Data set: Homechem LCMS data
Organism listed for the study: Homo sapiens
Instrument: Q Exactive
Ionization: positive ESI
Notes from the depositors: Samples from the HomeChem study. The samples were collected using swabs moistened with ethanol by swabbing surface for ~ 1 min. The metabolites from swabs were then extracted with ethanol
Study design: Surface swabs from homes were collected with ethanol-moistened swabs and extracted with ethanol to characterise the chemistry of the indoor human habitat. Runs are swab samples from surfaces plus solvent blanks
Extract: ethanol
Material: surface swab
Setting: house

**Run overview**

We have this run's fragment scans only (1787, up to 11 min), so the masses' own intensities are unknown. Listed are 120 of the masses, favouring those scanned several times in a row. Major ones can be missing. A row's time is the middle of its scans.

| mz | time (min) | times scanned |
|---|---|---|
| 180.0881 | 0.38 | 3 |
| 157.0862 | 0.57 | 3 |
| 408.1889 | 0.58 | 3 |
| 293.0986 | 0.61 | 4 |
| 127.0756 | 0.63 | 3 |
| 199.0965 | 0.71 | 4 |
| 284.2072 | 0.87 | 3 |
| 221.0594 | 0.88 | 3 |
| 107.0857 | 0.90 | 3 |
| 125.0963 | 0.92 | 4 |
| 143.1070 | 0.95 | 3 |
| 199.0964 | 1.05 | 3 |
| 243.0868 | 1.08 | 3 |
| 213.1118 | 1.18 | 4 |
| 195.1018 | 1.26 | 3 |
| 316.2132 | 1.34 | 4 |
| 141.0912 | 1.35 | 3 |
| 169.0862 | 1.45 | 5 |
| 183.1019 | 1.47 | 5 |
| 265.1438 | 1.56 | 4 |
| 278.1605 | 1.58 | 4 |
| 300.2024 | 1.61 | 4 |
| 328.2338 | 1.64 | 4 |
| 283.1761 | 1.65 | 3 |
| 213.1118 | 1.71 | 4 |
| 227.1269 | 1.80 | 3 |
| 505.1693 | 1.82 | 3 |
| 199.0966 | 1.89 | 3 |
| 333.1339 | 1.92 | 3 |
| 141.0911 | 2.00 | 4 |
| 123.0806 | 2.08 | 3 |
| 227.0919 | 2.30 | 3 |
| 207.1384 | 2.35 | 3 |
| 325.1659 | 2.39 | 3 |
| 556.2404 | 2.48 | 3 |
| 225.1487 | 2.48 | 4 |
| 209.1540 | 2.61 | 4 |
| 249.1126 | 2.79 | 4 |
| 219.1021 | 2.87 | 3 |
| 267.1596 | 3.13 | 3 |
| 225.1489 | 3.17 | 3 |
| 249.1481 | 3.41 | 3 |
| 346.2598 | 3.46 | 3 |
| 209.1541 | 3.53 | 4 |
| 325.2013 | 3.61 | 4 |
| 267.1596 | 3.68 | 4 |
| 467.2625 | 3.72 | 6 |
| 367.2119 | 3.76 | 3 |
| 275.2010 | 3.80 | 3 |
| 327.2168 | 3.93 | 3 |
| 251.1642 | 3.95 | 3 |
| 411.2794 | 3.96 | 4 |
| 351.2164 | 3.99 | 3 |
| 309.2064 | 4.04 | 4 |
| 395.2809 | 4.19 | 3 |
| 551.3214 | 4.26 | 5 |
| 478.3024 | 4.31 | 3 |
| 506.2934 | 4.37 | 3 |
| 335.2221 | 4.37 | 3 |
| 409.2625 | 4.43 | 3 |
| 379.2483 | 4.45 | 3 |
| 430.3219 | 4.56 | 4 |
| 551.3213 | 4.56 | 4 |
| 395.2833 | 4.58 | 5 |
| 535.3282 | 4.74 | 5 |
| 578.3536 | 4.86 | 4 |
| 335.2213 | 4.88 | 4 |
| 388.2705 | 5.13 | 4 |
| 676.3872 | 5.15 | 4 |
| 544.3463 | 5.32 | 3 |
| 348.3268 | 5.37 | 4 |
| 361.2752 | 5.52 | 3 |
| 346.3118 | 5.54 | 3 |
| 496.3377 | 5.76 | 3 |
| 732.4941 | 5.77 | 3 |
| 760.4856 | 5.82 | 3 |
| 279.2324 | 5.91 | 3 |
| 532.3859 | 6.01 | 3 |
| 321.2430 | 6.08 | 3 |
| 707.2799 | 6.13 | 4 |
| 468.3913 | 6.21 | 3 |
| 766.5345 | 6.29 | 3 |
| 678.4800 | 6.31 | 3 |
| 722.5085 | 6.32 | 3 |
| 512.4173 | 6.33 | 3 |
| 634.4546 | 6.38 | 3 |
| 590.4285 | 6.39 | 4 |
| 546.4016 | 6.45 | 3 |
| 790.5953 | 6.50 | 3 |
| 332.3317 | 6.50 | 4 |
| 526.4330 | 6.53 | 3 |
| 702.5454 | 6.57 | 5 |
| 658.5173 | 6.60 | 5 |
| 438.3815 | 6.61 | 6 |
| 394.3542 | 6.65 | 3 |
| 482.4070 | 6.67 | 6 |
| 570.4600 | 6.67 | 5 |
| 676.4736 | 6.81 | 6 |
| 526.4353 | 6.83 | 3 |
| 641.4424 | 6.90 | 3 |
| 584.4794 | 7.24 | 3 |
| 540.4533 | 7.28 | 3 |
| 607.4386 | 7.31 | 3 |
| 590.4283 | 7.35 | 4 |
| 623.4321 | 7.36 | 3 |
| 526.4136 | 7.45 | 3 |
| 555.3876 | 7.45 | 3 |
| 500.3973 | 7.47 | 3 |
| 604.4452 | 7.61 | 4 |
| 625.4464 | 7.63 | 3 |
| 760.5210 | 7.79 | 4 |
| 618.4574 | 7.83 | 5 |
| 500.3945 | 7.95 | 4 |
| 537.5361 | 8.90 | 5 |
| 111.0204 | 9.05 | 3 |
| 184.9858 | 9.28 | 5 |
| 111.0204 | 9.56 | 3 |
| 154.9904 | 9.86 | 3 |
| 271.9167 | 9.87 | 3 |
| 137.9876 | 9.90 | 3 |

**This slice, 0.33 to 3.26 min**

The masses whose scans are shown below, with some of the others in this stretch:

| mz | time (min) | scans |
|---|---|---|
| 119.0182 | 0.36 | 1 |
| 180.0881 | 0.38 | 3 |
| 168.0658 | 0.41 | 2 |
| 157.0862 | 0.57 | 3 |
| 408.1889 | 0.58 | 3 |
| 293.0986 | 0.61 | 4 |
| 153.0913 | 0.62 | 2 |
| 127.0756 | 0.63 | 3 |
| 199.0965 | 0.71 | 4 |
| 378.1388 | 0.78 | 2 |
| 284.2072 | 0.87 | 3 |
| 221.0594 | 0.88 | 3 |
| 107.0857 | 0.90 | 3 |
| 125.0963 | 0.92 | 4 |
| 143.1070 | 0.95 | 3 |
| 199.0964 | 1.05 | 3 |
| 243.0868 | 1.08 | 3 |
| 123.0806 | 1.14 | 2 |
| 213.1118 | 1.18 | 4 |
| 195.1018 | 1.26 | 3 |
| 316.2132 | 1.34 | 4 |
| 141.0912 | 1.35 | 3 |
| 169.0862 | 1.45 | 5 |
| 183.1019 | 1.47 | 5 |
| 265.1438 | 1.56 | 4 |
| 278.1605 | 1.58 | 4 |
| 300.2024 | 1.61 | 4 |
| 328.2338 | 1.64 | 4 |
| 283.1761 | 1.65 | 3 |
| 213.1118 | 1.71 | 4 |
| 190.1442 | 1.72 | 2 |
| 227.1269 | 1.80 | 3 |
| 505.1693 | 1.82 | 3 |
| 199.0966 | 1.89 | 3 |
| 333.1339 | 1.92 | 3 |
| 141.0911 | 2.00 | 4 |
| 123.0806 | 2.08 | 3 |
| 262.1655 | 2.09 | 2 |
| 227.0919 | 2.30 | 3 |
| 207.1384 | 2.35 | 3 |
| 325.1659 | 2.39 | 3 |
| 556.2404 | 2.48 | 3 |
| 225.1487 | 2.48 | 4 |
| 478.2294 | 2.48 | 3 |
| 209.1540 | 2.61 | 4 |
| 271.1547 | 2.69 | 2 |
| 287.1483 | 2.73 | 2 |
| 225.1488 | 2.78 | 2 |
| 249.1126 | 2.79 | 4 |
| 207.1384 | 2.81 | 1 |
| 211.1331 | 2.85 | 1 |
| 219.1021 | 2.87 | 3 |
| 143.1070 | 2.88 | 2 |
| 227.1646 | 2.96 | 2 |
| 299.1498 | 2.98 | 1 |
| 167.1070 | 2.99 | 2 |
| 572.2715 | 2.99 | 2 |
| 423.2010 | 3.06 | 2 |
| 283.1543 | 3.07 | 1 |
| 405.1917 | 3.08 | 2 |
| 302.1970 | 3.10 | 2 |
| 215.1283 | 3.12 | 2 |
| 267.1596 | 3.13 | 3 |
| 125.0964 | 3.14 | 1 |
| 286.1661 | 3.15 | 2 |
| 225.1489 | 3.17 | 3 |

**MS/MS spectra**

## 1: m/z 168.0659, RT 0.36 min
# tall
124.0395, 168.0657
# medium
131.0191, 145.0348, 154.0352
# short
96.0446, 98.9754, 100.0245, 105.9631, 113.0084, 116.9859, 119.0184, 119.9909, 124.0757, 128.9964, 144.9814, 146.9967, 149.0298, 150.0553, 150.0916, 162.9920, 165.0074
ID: The ion is C8H10NO3+. May be an in-source fragment. Confidence 0.99.
Peak assignments: m/z 124.0395 C6H6NO2+ (loss of C2H4O); m/z 124.0757 C7H10NO+ (loss of CO2); m/z 150.0553 C8H8NO2+ (loss of H2O); m/z 168.0657 C8H10NO3+ precursor

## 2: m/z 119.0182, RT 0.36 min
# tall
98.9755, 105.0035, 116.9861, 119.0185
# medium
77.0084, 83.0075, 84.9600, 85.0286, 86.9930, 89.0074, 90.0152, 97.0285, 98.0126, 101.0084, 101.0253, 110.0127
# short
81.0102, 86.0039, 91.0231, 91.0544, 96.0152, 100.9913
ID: Neutral losses: H2O to 101.0084, CH2O to 89.0074, CH4O to 86.9930, C2H2O to 77.0084. By mass alone: 85.0286 C4H5O2+.

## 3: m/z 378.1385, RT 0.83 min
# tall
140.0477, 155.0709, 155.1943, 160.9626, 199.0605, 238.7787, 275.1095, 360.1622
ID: Ion formula probably C15H24NO10+. This scan alone may not settle the call. Confidence 0.54.
Peak assignments: m/z 140.0477 C7H8O3+•; m/z 155.0709 C8H11O3+; m/z 199.0605 C9H11O5+ (loss of C6H13NO5)
Chance of each structure for C15H20O10 [M+NH4]+: Glucosyringic acid, COc1cc(C(=O)O)cc(OC)c1OC1OC(CO)C(O)C(O)C1O 0.18; Benzoic acid + 1O, 2MeO, O-Hex, COc1cc(C(=O)OC2OC(CO)C(O)C(O)C2O)cc(OC)c1O 0.05; not listed 0.77

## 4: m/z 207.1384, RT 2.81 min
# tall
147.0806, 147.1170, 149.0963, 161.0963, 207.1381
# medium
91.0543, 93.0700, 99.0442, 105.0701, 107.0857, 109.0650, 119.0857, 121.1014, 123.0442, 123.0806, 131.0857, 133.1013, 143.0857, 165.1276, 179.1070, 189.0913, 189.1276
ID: The ion is C13H19O2+. Confidence 1.00.
Peak assignments: m/z 91.0543 C7H7+ (loss of C6H12O2); m/z 93.0700 C7H9+ (loss of C6H10O2); m/z 99.0442 C5H7O2+ (loss of C8H12); m/z 105.0701 C8H9+ (loss of C5H10O2); m/z 107.0857 C8H11+ (loss of C5H8O2); m/z 109.0650 C7H9O+ (loss of C6H10O); m/z 119.0857 C9H11+ (loss of C4H8O2); m/z 123.0442 C7H7O2+ (loss of C6H12); m/z 131.0857 C10H11+ (loss of C3H8O2); m/z 143.0857 C11H11+; m/z 147.0806 C10H11O+ (loss of C3H8O); m/z 147.1170 C11H15+ (loss of C2H4O2); m/z 149.0963 C10H13O+ (loss of C3H6O); m/z 161.0963 C11H13O+ (loss of C2H6O); m/z 165.1276 C11H17O+ (loss of C2H2O); m/z 179.1070 C11H15O2+ (loss of C2H4); m/z 189.1276 C13H17O+ (loss of H2O); m/z 207.1381 C13H19O2+ precursor

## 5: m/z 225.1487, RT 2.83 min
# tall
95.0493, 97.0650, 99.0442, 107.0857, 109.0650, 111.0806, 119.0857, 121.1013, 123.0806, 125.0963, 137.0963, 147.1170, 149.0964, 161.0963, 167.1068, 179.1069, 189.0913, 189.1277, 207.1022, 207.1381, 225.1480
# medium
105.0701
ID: Likely formula C13H20O3 ([M+H]+, ion C13H21O3+). Confidence 0.90.
Peak assignments: m/z 95.0493 C6H7O+ (loss of C7H14O2); m/z 97.0650 C6H9O+ (loss of C7H12O2); m/z 99.0442 C5H7O2+ (loss of C8H14O); m/z 105.0701 C8H9+ (loss of C5H12O3); m/z 107.0857 C8H11+ (loss of C5H10O3); m/z 109.0650 C7H9O+ (loss of C6H12O2); m/z 111.0806 C7H11O+ (loss of C6H10O2); m/z 119.0857 C9H11+ (loss of C4H10O3); m/z 137.0963 C9H13O+ (loss of C4H8O2); m/z 147.1170 C11H15+ (loss of C2H6O3); m/z 149.0964 C10H13O+ (loss of C3H8O2); m/z 161.0963 C11H13O+; m/z 167.1068 C10H15O2+ (loss of C3H6O); m/z 179.1069 C11H15O2+ (loss of C2H6O); m/z 189.1277 C13H17O+ (loss of 2 H2O); m/z 207.1381 C13H19O2+ (loss of H2O); m/z 225.1480 C13H21O3+ precursor

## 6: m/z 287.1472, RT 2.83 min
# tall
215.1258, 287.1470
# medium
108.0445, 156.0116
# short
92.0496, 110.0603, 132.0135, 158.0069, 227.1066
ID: Likely formula C12H24O6 ([M+Na]+, ion C12H24NaO6+). Confidence 0.90.
Peak assignments: m/z 215.1258 C9H20NaO4+ (loss of C3H4O2); m/z 287.1470 C12H24NaO6+ precursor
Chance of each structure for C12H24O6 [M+Na]+: 3-[2-[2-(2-propoxyethoxy)ethoxy]ethoxy]propanoic acid, CCCOCCOCCOCCOCCC(=O)O 0.49; CC(C)OCCOCCOCCOCCC(=O)O 0.03; CC(O)COC(C)COC(C)COC(C)C(=O)O (in silico) 0.03; not listed 0.45

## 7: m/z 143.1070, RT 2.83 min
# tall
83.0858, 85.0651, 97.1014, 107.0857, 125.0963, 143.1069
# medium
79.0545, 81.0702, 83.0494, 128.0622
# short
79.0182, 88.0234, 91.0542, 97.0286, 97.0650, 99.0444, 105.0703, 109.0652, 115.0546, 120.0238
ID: The ion is C8H15O2+. Confidence 1.00.
Peak assignments: m/z 79.0545 C6H7+; m/z 81.0702 C6H9+ (loss of C2H6O2); m/z 83.0494 C5H7O+ (loss of C3H8O); m/z 83.0858 C6H11+ (loss of C2H4O2); m/z 85.0651 C5H9O+ (loss of C3H6O); m/z 97.1014 C7H13+ (loss of CH2O2); m/z 107.0857 C8H11+ (loss of 2 H2O); m/z 143.1069 C8H15O2+ precursor

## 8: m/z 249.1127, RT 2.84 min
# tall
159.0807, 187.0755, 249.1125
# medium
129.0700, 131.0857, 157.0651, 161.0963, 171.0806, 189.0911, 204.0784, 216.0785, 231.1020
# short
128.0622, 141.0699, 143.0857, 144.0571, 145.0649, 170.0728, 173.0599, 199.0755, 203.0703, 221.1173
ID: The ion is C14H17O4+. Confidence 1.00.
Peak assignments: m/z 128.0622 C10H8+•; m/z 129.0700 C10H9+ (loss of C4H8O4); m/z 131.0857 C10H11+ (loss of C4H6O4); m/z 141.0699 C11H9+ (loss of C3H8O4); m/z 143.0857 C11H11+ (loss of C3H6O4); m/z 144.0571 C10H8O+•; m/z 145.0649 C10H9O+ (loss of C4H8O3); m/z 157.0651 C11H9O+ (loss of C3H8O3); m/z 159.0807 C11H11O+ (loss of C3H6O3); m/z 161.0963 C11H13O+ (loss of C3H4O3); m/z 170.0728 C12H10O+•; m/z 171.0806 C12H11O+ (loss of C2H6O3); m/z 173.0599 C11H9O2+ (loss of C3H8O2); m/z 187.0755 C12H11O2+ (loss of C2H6O2); m/z 189.0911 C12H13O2+ (loss of C2H4O2); m/z 199.0755 C13H11O2+; m/z 203.0703 C12H11O3+ (loss of C2H6O); m/z 204.0784 C12H12O3+•; m/z 216.0785 C13H12O3+•; m/z 221.1173 C13H17O3+ (loss of CO); m/z 231.1020 C14H15O3+ (loss of H2O); m/z 249.1125 C14H17O4+ precursor

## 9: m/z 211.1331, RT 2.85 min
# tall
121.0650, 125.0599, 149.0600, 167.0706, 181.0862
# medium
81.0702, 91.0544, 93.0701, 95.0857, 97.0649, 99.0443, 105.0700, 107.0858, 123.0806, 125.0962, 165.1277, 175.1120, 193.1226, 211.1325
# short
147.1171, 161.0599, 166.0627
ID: The ion is C12H19O3+. Confidence 1.00.
Peak assignments: m/z 81.0702 C6H9+ (loss of C6H10O3); m/z 91.0544 C7H7+ (loss of C5H12O3); m/z 93.0701 C7H9+ (loss of C5H10O3); m/z 95.0857 C7H11+ (loss of C5H8O3); m/z 97.0649 C6H9O+ (loss of C6H10O2); m/z 99.0443 C5H7O2+ (loss of C7H12O); m/z 105.0700 C8H9+ (loss of C4H10O3); m/z 107.0858 C8H11+ (loss of C4H8O3); m/z 121.0650 C8H9O+ (loss of C4H10O2); m/z 125.0599 C7H9O2+ (loss of C5H10O); m/z 147.1171 C11H15+ (loss of CH2O2 + H2O); m/z 149.0600 C9H9O2+; m/z 165.1277 C11H17O+ (loss of CH2O2); m/z 167.0706 C9H11O3+ (loss of C3H8); m/z 175.1120 C12H15O+ (loss of 2 H2O); m/z 181.0862 C10H13O3+ (loss of C2H6); m/z 193.1226 C12H17O2+ (loss of H2O); m/z 211.1325 C12H19O3+ precursor

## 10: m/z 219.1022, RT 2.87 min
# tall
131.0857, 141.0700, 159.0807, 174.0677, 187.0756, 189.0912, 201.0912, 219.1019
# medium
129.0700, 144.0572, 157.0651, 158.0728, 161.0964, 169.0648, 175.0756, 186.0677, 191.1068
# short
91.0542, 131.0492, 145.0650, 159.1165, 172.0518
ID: The ion is C13H15O3+. Confidence 1.00.
Peak assignments: m/z 91.0542 C7H7+ (loss of C6H8O3); m/z 129.0700 C10H9+ (loss of C3H6O3); m/z 131.0492 C9H7O+ (loss of C4H8O2); m/z 131.0857 C10H11+ (loss of C3H4O3); m/z 141.0700 C11H9+ (loss of C2H6O3); m/z 144.0572 C10H8O+•; m/z 145.0650 C10H9O+ (loss of C3H6O2); m/z 157.0651 C11H9O+ (loss of C2H6O2); m/z 158.0728 C11H10O+•; m/z 159.0807 C11H11O+ (loss of C2H4O2); m/z 161.0964 C11H13O+ (loss of C2H2O2); m/z 169.0648 C12H9O+; m/z 174.0677 C11H10O2+•; m/z 175.0756 C11H11O2+ (loss of C2H4O); m/z 186.0677 C12H10O2+•; m/z 187.0756 C12H11O2+ (loss of CH4O); m/z 189.0912 C12H13O2+ (loss of CH2O); m/z 191.1068 C12H15O2+ (loss of CO); m/z 201.0912 C13H13O2+ (loss of H2O); m/z 219.1019 C13H15O3+ precursor

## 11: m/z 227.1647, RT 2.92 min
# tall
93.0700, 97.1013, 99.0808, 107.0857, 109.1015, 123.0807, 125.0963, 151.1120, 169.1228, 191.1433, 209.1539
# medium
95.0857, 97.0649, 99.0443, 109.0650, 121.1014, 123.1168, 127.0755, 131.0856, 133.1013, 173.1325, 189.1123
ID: Likely formula C13H22O3 ([M+H]+, ion C13H23O3+). Confidence 0.88.
Peak assignments: m/z 93.0700 C7H9+ (loss of C6H14O3); m/z 95.0857 C7H11+ (loss of C6H12O3); m/z 97.0649 C6H9O+ (loss of C7H14O2); m/z 97.1013 C7H13+ (loss of C6H10O3); m/z 99.0443 C5H7O2+ (loss of C8H16O); m/z 99.0808 C6H11O+ (loss of C7H12O2); m/z 107.0857 C8H11+ (loss of C5H12O3); m/z 109.0650 C7H9O+ (loss of C6H14O2); m/z 109.1015 C8H13+ (loss of C5H10O3); m/z 123.1168 C9H15+ (loss of C4H8O3); m/z 127.0755 C7H11O2+ (loss of C6H12O); m/z 131.0856 C10H11+; m/z 151.1120 C10H15O+ (loss of C3H8O2); m/z 169.1228 C10H17O2+ (loss of C3H6O); m/z 173.1325 C13H17+ (loss of 3 H2O); m/z 191.1433 C13H19O+ (loss of 2 H2O); m/z 209.1539 C13H21O2+ (loss of H2O)
Chance of each structure for C13H22O3 [M+H]+: 6,6-dimethyl-2,5,10-undecanetrione, CC(=O)CCCC(C)(C)C(=O)CCC(C)=O 0.19; not listed 0.81

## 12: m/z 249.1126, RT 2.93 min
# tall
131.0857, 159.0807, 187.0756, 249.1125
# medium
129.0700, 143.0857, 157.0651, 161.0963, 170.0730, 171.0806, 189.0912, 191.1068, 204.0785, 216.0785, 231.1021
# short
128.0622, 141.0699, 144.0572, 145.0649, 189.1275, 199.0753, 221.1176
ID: The ion is C14H17O4+. Confidence 1.00.
Peak assignments: m/z 128.0622 C10H8+•; m/z 129.0700 C10H9+ (loss of C4H8O4); m/z 131.0857 C10H11+ (loss of C4H6O4); m/z 141.0699 C11H9+ (loss of C3H8O4); m/z 143.0857 C11H11+ (loss of C3H6O4); m/z 144.0572 C10H8O+•; m/z 145.0649 C10H9O+ (loss of C4H8O3); m/z 157.0651 C11H9O+ (loss of C3H8O3); m/z 159.0807 C11H11O+ (loss of C3H6O3); m/z 161.0963 C11H13O+ (loss of C3H4O3); m/z 170.0730 C12H10O+•; m/z 171.0806 C12H11O+ (loss of C2H6O3); m/z 187.0756 C12H11O2+ (loss of C2H6O2); m/z 189.0912 C12H13O2+ (loss of C2H4O2); m/z 191.1068 C12H15O2+ (loss of C2H2O2); m/z 199.0753 C13H11O2+; m/z 204.0785 C12H12O3+•; m/z 216.0785 C13H12O3+•; m/z 221.1176 C13H17O3+ (loss of CO); m/z 231.1021 C14H15O3+ (loss of H2O); m/z 249.1125 C14H17O4+ precursor

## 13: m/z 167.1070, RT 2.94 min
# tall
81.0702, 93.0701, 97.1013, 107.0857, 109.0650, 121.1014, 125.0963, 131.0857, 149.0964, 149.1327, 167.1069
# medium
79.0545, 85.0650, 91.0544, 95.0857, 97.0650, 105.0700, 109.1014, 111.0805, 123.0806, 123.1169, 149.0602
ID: The ion is C10H15O2+. Confidence 1.00.
Peak assignments: m/z 79.0545 C6H7+ (loss of C4H8O2); m/z 81.0702 C6H9+ (loss of C4H6O2); m/z 85.0650 C5H9O+ (loss of C5H6O); m/z 91.0544 C7H7+ (loss of C3H8O2); m/z 93.0701 C7H9+ (loss of C3H6O2); m/z 95.0857 C7H11+ (loss of C3H4O2); m/z 97.0650 C6H9O+ (loss of C4H6O); m/z 97.1013 C7H13+ (loss of C3H2O2); m/z 105.0700 C8H9+ (loss of C2H6O2); m/z 107.0857 C8H11+ (loss of C2H4O2); m/z 109.0650 C7H9O+ (loss of C3H6O); m/z 109.1014 C8H13+ (loss of C2H2O2); m/z 111.0805 C7H11O+ (loss of C3H4O); m/z 123.1169 C9H15+ (loss of CO2); m/z 131.0857 C10H11+ (loss of 2 H2O); m/z 149.0964 C10H13O+ (loss of H2O); m/z 167.1069 C10H15O2+ precursor

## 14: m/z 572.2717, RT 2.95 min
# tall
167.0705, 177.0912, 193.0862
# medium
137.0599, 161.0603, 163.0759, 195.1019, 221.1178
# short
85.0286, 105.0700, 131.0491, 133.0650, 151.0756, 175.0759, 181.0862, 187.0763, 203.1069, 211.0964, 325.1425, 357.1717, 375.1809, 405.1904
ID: Likely formula C27H38O12 ([M+NH4]+, ion C27H42NO12+). Confidence 0.99.
Peak assignments: m/z 133.0650 C9H9O+; m/z 137.0599 C8H9O2+; m/z 161.0603 C10H9O2+; m/z 163.0759 C10H11O2+; m/z 167.0705 C9H11O3+; m/z 177.0912 C11H13O2+; m/z 193.0862 C11H13O3+; m/z 195.1019 C11H15O3+; m/z 221.1178 C13H17O3+

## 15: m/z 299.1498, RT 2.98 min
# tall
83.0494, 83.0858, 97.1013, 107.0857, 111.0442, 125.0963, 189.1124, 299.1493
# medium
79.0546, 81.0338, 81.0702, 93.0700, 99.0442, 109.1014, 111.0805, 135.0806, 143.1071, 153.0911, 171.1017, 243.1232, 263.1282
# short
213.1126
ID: The ion is C15H23O6+. Confidence 0.96.
Peak assignments: m/z 79.0546 C6H7+; m/z 81.0338 C5H5O+; m/z 81.0702 C6H9+; m/z 83.0494 C5H7O+; m/z 83.0858 C6H11+; m/z 93.0700 C7H9+; m/z 97.1013 C7H13+; m/z 99.0442 C5H7O2+; m/z 107.0857 C8H11+ (loss of C7H12O6); m/z 109.1014 C8H13+ (loss of C7H10O6); m/z 111.0442 C6H7O2+ (loss of C9H16O4); m/z 111.0805 C7H11O+ (loss of C8H12O5); m/z 143.1071 C8H15O2+ (loss of C7H8O4); m/z 153.0911 C9H13O2+ (loss of C6H10O4); m/z 171.1017 C9H15O3+ (loss of C6H8O3); m/z 189.1124 C9H17O4+ (loss of C6H6O2); m/z 213.1126 C11H17O4+ (loss of C4H6O2); m/z 243.1232 C12H19O5+ (loss of C3H4O); m/z 263.1282 C15H19O4+ (loss of 2 H2O); m/z 299.1493 C15H23O6+ precursor

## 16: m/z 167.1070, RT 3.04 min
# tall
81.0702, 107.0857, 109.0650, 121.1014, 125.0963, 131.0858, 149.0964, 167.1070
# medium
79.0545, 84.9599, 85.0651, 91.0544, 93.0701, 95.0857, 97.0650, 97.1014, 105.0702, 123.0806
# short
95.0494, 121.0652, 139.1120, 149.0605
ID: The ion is C10H15O2+. Confidence 1.00.
Peak assignments: m/z 79.0545 C6H7+ (loss of C4H8O2); m/z 81.0702 C6H9+ (loss of C4H6O2); m/z 85.0651 C5H9O+ (loss of C5H6O); m/z 91.0544 C7H7+ (loss of C3H8O2); m/z 93.0701 C7H9+ (loss of C3H6O2); m/z 95.0857 C7H11+ (loss of C3H4O2); m/z 97.0650 C6H9O+ (loss of C4H6O); m/z 97.1014 C7H13+ (loss of C3H2O2); m/z 105.0702 C8H9+ (loss of C2H6O2); m/z 107.0857 C8H11+ (loss of C2H4O2); m/z 109.0650 C7H9O+ (loss of C3H6O); m/z 131.0858 C10H11+ (loss of 2 H2O); m/z 149.0964 C10H13O+ (loss of H2O); m/z 167.1070 C10H15O2+ precursor

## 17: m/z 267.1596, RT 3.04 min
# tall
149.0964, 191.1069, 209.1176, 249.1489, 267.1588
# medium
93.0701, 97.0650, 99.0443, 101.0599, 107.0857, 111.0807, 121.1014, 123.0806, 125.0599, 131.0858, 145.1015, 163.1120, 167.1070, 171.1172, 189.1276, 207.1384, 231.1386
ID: The ion is C15H23O4+. Confidence 1.00.
Peak assignments: m/z 93.0701 C7H9+ (loss of C8H14O4); m/z 97.0650 C6H9O+ (loss of C9H14O3); m/z 99.0443 C5H7O2+ (loss of C10H16O2); m/z 101.0599 C5H9O2+ (loss of C10H14O2); m/z 107.0857 C8H11+ (loss of C7H12O4); m/z 111.0807 C7H11O+ (loss of C8H12O3); m/z 125.0599 C7H9O2+ (loss of C8H14O2); m/z 131.0858 C10H11+ (loss of C5H12O4); m/z 145.1015 C11H13+ (loss of C4H10O4); m/z 149.0964 C10H13O+ (loss of C5H10O3); m/z 163.1120 C11H15O+ (loss of C4H8O3); m/z 167.1070 C10H15O2+ (loss of C5H8O2); m/z 171.1172 C13H15+; m/z 189.1276 C13H17O+ (loss of C2H6O3); m/z 191.1069 C12H15O2+ (loss of C3H8O2); m/z 207.1384 C13H19O2+ (loss of C2H4O2); m/z 209.1176 C12H17O3+ (loss of C3H6O); m/z 231.1386 C15H19O2+ (loss of 2 H2O); m/z 249.1489 C15H21O3+ (loss of H2O); m/z 267.1588 C15H23O4+ precursor

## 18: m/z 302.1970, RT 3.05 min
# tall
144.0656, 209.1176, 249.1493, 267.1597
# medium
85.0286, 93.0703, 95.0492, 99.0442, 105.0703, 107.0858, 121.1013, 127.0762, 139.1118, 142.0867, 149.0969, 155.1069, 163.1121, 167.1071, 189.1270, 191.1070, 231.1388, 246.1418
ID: The ion is C15H28NO5+. Confidence 1.00.
Peak assignments: m/z 85.0286 C4H5O2+; m/z 93.0703 C7H9+; m/z 95.0492 C6H7O+; m/z 99.0442 C5H7O2+; m/z 105.0703 C8H9+; m/z 107.0858 C8H11+ (loss of C7H17NO5); m/z 127.0762 C7H11O2+ (loss of C8H17NO3); m/z 139.1118 C9H15O+ (loss of C6H13NO4); m/z 149.0969 C10H13O+; m/z 155.1069 C9H15O2+ (loss of C6H13NO3); m/z 163.1121 C11H15O+; m/z 167.1071 C10H15O2+ (loss of C5H13NO3); m/z 189.1270 C13H17O+; m/z 191.1070 C12H15O2+; m/z 209.1176 C12H17O3+; m/z 231.1388 C15H19O2+; m/z 249.1493 C15H21O3+ (loss of 2 H2O + NH3); m/z 267.1597 C15H23O4+ (loss of H2O + NH3)

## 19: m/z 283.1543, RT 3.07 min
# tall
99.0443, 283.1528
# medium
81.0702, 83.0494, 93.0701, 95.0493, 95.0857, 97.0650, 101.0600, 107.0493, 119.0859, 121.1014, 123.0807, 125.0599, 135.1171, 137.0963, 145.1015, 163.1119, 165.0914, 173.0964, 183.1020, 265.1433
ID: The ion is C15H23O5+. Confidence 0.99.
Peak assignments: m/z 81.0702 C6H9+; m/z 83.0494 C5H7O+; m/z 93.0701 C7H9+ (loss of C8H14O5); m/z 95.0493 C6H7O+ (loss of C9H16O4); m/z 95.0857 C7H11+ (loss of C8H12O5); m/z 97.0650 C6H9O+ (loss of C9H14O4); m/z 99.0443 C5H7O2+ (loss of C10H16O3); m/z 101.0600 C5H9O2+ (loss of C10H14O3); m/z 107.0493 C7H7O+ (loss of C8H16O4); m/z 119.0859 C9H11+ (loss of C6H12O5); m/z 125.0599 C7H9O2+ (loss of C8H14O3); m/z 135.1171 C10H15+ (loss of C5H8O5); m/z 137.0963 C9H13O+ (loss of C6H10O4); m/z 145.1015 C11H13+ (loss of C4H10O5); m/z 163.1119 C11H15O+ (loss of C4H8O4); m/z 165.0914 C10H13O2+ (loss of C5H10O3); m/z 173.0964 C12H13O+; m/z 183.1020 C10H15O3+ (loss of C5H8O2); m/z 265.1433 C15H21O4+ (loss of H2O); m/z 283.1528 C15H23O5+ precursor

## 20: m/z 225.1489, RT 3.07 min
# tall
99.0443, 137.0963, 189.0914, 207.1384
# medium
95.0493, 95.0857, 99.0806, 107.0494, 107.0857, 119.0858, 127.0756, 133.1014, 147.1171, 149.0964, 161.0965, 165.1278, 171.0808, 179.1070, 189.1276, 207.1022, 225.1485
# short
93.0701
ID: Likely formula C13H20O3 ([M+H]+, ion C13H21O3+). Confidence 0.93.
Peak assignments: m/z 93.0701 C7H9+ (loss of C6H12O3); m/z 95.0493 C6H7O+ (loss of C7H14O2); m/z 95.0857 C7H11+ (loss of C6H10O3); m/z 99.0443 C5H7O2+ (loss of C8H14O); m/z 99.0806 C6H11O+ (loss of C7H10O2); m/z 107.0494 C7H7O+ (loss of C6H14O2); m/z 107.0857 C8H11+ (loss of C5H10O3); m/z 119.0858 C9H11+ (loss of C4H10O3); m/z 127.0756 C7H11O2+ (loss of C6H10O); m/z 137.0963 C9H13O+ (loss of C4H8O2); m/z 147.1171 C11H15+ (loss of C2H6O3); m/z 149.0964 C10H13O+ (loss of C3H8O2); m/z 161.0965 C11H13O+; m/z 165.1278 C11H17O+ (loss of C2H4O2); m/z 179.1070 C11H15O2+ (loss of C2H6O); m/z 189.1276 C13H17O+ (loss of 2 H2O); m/z 207.1384 C13H19O2+ (loss of H2O); m/z 225.1485 C13H21O3+ precursor

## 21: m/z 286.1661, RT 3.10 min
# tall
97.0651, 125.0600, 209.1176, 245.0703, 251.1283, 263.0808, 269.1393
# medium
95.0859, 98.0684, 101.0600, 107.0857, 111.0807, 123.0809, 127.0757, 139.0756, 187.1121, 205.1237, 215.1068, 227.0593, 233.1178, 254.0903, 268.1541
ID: Likely formula C14H20O5 ([M+NH4]+, ion C14H24NO5+). Confidence 0.95.
Peak assignments: m/z 95.0859 C7H11+ (loss of C7H13NO5); m/z 97.0651 C6H9O+ (loss of C8H15NO4); m/z 101.0600 C5H9O2+ (loss of C9H15NO3); m/z 107.0857 C8H11+ (loss of C6H13NO5); m/z 111.0807 C7H11O+ (loss of C7H13NO4); m/z 125.0600 C7H9O2+ (loss of C7H15NO3); m/z 127.0757 C7H11O2+ (loss of C7H13NO3); m/z 139.0756 C8H11O2+ (loss of C6H13NO3); m/z 187.1121 C13H15O+; m/z 209.1176 C12H17O3+ (loss of C2H7NO2); m/z 215.1068 C14H15O2+; m/z 233.1178 C14H17O3+ (loss of 2 H2O + NH3); m/z 251.1283 C14H19O4+ (loss of H2O + NH3); m/z 268.1541 C14H22NO4+ (loss of H2O); m/z 269.1393 C14H21O5+ (loss of NH3)
Chance of each structure for C14H20O5 [M+NH4]+: CC1(C2CCC(C3(C)CCC(=O)O3)O2)CCC(=O)O1 0.24; not listed 0.76

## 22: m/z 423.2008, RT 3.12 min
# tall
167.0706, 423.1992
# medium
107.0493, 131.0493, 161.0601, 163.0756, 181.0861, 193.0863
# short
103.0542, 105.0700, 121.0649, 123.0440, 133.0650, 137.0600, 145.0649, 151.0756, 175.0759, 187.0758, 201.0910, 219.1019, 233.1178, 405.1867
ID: [M+H]+ of C22H30O8; best candidate, uncertain: 5,5'-Dimethoxysecoisolariciresinol, COc1cc(CC(CO)C(CO)Cc2cc(OC)c(O)c(OC)c2)cc(OC)c1O. Confidence 0.56. Likely class: Dibenzylbutane lignans.
Peak assignments: m/z 107.0493 C7H7O+; m/z 131.0493 C9H7O+; m/z 133.0650 C9H9O+; m/z 161.0601 C10H9O2+; m/z 163.0756 C10H11O2+; m/z 167.0706 C9H11O3+; m/z 181.0861 C10H13O3+; m/z 193.0863 C11H13O3+; m/z 423.1992 C22H31O8+ precursor
Chance of each structure for C22H30O8 [M+H]+: 5,5'-Dimethoxysecoisolariciresinol, COc1cc(CC(CO)C(CO)Cc2cc(OC)c(O)c(OC)c2)cc(OC)c1O 0.56; COc1cc(CC(O)C(O)CC(O)CCc2cc(OC)c(O)c(OC)c2)ccc1O 0.04; not listed 0.40

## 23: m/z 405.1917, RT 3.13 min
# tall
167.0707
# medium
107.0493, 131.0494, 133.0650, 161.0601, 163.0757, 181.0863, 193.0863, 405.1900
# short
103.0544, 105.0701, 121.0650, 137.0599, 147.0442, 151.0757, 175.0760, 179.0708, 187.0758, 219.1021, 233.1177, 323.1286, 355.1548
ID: Comes out with scan 22, and the two masses fit one molecule, C22H30O8, as [M+H]+ there and [M+H-H2O]+ here. The ion is then C22H29O7+.
Peak assignments: m/z 107.0493 C7H7O+; m/z 131.0494 C9H7O+; m/z 133.0650 C9H9O+; m/z 161.0601 C10H9O2+; m/z 163.0757 C10H11O2+; m/z 167.0707 C9H11O3+; m/z 181.0863 C10H13O3+; m/z 193.0863 C11H13O3+; m/z 405.1900 C22H29O7+ precursor

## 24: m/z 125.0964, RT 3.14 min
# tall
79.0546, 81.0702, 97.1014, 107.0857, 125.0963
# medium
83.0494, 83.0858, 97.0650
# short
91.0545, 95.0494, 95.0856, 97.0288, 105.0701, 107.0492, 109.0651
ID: The ion is C8H13O+. Confidence 1.00. Likely class: Organooxygen compounds.
Peak assignments: m/z 79.0546 C6H7+ (loss of C2H6O); m/z 81.0702 C6H9+ (loss of C2H4O); m/z 83.0494 C5H7O+ (loss of C3H6); m/z 83.0858 C6H11+ (loss of C2H2O); m/z 91.0545 C7H7+; m/z 95.0856 C7H11+ (loss of CH2O); m/z 97.0650 C6H9O+ (loss of C2H4); m/z 97.1014 C7H13+ (loss of CO); m/z 107.0857 C8H11+ (loss of H2O); m/z 109.0651 C7H9O+ (loss of CH4)

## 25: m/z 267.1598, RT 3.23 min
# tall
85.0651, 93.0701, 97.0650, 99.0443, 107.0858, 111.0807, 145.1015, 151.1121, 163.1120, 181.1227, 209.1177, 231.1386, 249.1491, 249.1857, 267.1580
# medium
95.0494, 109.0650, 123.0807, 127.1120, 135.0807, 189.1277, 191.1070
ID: The ion is C15H23O4+. Confidence 1.00.
Peak assignments: m/z 85.0651 C5H9O+ (loss of C10H14O3); m/z 93.0701 C7H9+ (loss of C8H14O4); m/z 95.0494 C6H7O+ (loss of C9H16O3); m/z 97.0650 C6H9O+ (loss of C9H14O3); m/z 99.0443 C5H7O2+ (loss of C10H16O2); m/z 107.0858 C8H11+ (loss of C7H12O4); m/z 109.0650 C7H9O+ (loss of C8H14O3); m/z 111.0807 C7H11O+ (loss of C8H12O3); m/z 127.1120 C8H15O+ (loss of C7H8O3); m/z 145.1015 C11H13+ (loss of C4H10O4); m/z 151.1121 C10H15O+ (loss of C5H8O3); m/z 163.1120 C11H15O+ (loss of C4H8O3); m/z 181.1227 C11H17O2+ (loss of C4H6O2); m/z 189.1277 C13H17O+ (loss of C2H6O3); m/z 191.1070 C12H15O2+ (loss of C3H8O2); m/z 209.1177 C12H17O3+ (loss of C3H6O); m/z 231.1386 C15H19O2+ (loss of 2 H2O); m/z 249.1491 C15H21O3+ (loss of H2O); m/z 267.1580 C15H23O4+ precursor

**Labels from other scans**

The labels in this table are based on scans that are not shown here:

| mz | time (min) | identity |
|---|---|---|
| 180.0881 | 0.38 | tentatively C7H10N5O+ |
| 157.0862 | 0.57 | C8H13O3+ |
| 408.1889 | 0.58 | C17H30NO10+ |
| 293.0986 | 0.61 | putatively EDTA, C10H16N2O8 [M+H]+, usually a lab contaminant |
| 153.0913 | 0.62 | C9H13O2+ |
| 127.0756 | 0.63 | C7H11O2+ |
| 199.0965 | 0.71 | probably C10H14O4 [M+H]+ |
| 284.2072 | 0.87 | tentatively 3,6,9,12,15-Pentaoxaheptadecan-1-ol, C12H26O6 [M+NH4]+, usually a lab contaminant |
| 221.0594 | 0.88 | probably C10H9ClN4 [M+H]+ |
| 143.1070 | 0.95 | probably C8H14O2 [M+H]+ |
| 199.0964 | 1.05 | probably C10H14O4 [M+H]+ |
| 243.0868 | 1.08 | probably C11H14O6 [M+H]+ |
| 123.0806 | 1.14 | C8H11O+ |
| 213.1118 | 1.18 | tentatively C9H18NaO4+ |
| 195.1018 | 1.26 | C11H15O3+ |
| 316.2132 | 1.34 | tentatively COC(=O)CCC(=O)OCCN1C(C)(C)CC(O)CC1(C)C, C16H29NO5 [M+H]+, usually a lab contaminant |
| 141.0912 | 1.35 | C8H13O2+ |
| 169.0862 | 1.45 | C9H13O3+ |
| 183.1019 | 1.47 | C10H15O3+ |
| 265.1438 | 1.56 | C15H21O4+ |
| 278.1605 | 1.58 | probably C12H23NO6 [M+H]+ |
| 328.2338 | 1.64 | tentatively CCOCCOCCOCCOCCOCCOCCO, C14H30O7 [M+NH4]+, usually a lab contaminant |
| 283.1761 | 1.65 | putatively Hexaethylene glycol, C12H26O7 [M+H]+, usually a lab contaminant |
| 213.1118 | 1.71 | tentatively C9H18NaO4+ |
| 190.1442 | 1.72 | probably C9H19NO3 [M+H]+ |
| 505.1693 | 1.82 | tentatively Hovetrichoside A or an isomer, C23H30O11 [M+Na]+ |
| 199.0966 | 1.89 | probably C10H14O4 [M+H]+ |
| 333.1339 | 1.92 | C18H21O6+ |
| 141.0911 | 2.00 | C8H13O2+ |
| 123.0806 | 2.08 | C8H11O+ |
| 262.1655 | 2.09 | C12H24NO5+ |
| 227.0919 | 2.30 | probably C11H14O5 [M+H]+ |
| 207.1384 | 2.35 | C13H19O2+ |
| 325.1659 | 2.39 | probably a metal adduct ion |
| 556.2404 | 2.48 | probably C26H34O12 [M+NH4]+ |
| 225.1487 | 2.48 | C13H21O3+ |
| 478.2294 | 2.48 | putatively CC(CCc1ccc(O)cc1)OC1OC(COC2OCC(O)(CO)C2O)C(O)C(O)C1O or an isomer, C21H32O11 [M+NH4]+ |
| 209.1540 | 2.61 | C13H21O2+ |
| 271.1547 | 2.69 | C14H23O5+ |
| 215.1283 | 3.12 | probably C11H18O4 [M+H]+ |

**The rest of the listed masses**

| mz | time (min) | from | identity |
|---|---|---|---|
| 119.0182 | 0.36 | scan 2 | not assigned |
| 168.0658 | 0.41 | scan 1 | C8H10NO3+ |
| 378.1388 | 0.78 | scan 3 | tentatively C15H24NO10+ |
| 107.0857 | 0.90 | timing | probably [M+H-2H2O]+ of the molecule that gives 143.1070 (C8H14O2) |
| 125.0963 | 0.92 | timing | probably [M+H-H2O]+ of the molecule that gives 143.1070 (C8H14O2) |
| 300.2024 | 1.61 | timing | probably [M+NH4]+ of the molecule that gives 283.1761 (putatively Hexaethylene glycol), usually a lab contaminant |
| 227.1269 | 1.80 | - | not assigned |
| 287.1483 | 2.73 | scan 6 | probably C12H24O6 [M+Na]+ |
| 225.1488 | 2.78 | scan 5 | probably C13H20O3 [M+H]+ |
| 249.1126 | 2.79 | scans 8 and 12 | C14H17O4+ |
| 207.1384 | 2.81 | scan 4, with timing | probably [M+H-H2O]+ of the molecule that gives 225.1488 (C13H20O3) |
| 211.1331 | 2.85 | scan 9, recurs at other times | C12H19O3+ (perhaps background, or a peak's tail) |
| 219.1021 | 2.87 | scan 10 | C13H15O3+ |
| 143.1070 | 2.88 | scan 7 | C8H15O2+ |
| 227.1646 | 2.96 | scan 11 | probably C13H22O3 [M+H]+ |
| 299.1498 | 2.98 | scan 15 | C15H23O6+ |
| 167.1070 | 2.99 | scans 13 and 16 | C10H15O2+ |
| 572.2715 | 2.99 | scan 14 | probably C27H38O12 [M+NH4]+ |
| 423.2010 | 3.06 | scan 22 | tentatively 5,5'-Dimethoxysecoisolariciresinol, C22H30O8 [M+H]+ |
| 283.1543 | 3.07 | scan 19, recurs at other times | C15H23O5+ (perhaps background, or a peak's tail) |
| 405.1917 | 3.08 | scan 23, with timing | probably [M+H-H2O]+ of the molecule that gives 423.2010 (tentatively 5,5'-Dimethoxysecoisolariciresinol) |
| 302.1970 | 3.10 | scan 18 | C15H28NO5+ |
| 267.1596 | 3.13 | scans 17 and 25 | C15H23O4+ |
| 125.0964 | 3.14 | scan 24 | C8H13O+ |
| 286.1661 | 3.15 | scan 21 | probably C14H20O5 [M+NH4]+ |
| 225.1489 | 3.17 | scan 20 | probably C13H20O3 [M+H]+ |

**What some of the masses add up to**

- At 0.95 min, 3 masses probably come from one molecule, C8H14O2: 143.1070 [M+H]+, 125.0963 [M+H-H2O]+ and 107.0857 [M+H-2H2O]+.
- At 1.65 min, 2 masses probably come from one molecule, putatively Hexaethylene glycol (C12H26O7), usually a lab contaminant: 283.1761 [M+H]+ and 300.2024 [M+NH4]+.
- At 2.78 min, 2 masses probably come from one molecule, C13H20O3: 225.1488 [M+H]+ and 207.1384 [M+H-H2O]+.
- At 3.06 min, 2 masses probably come from one molecule, tentatively 5,5'-Dimethoxysecoisolariciresinol (C22H30O8): 423.2010 [M+H]+ and 405.1917 [M+H-H2O]+.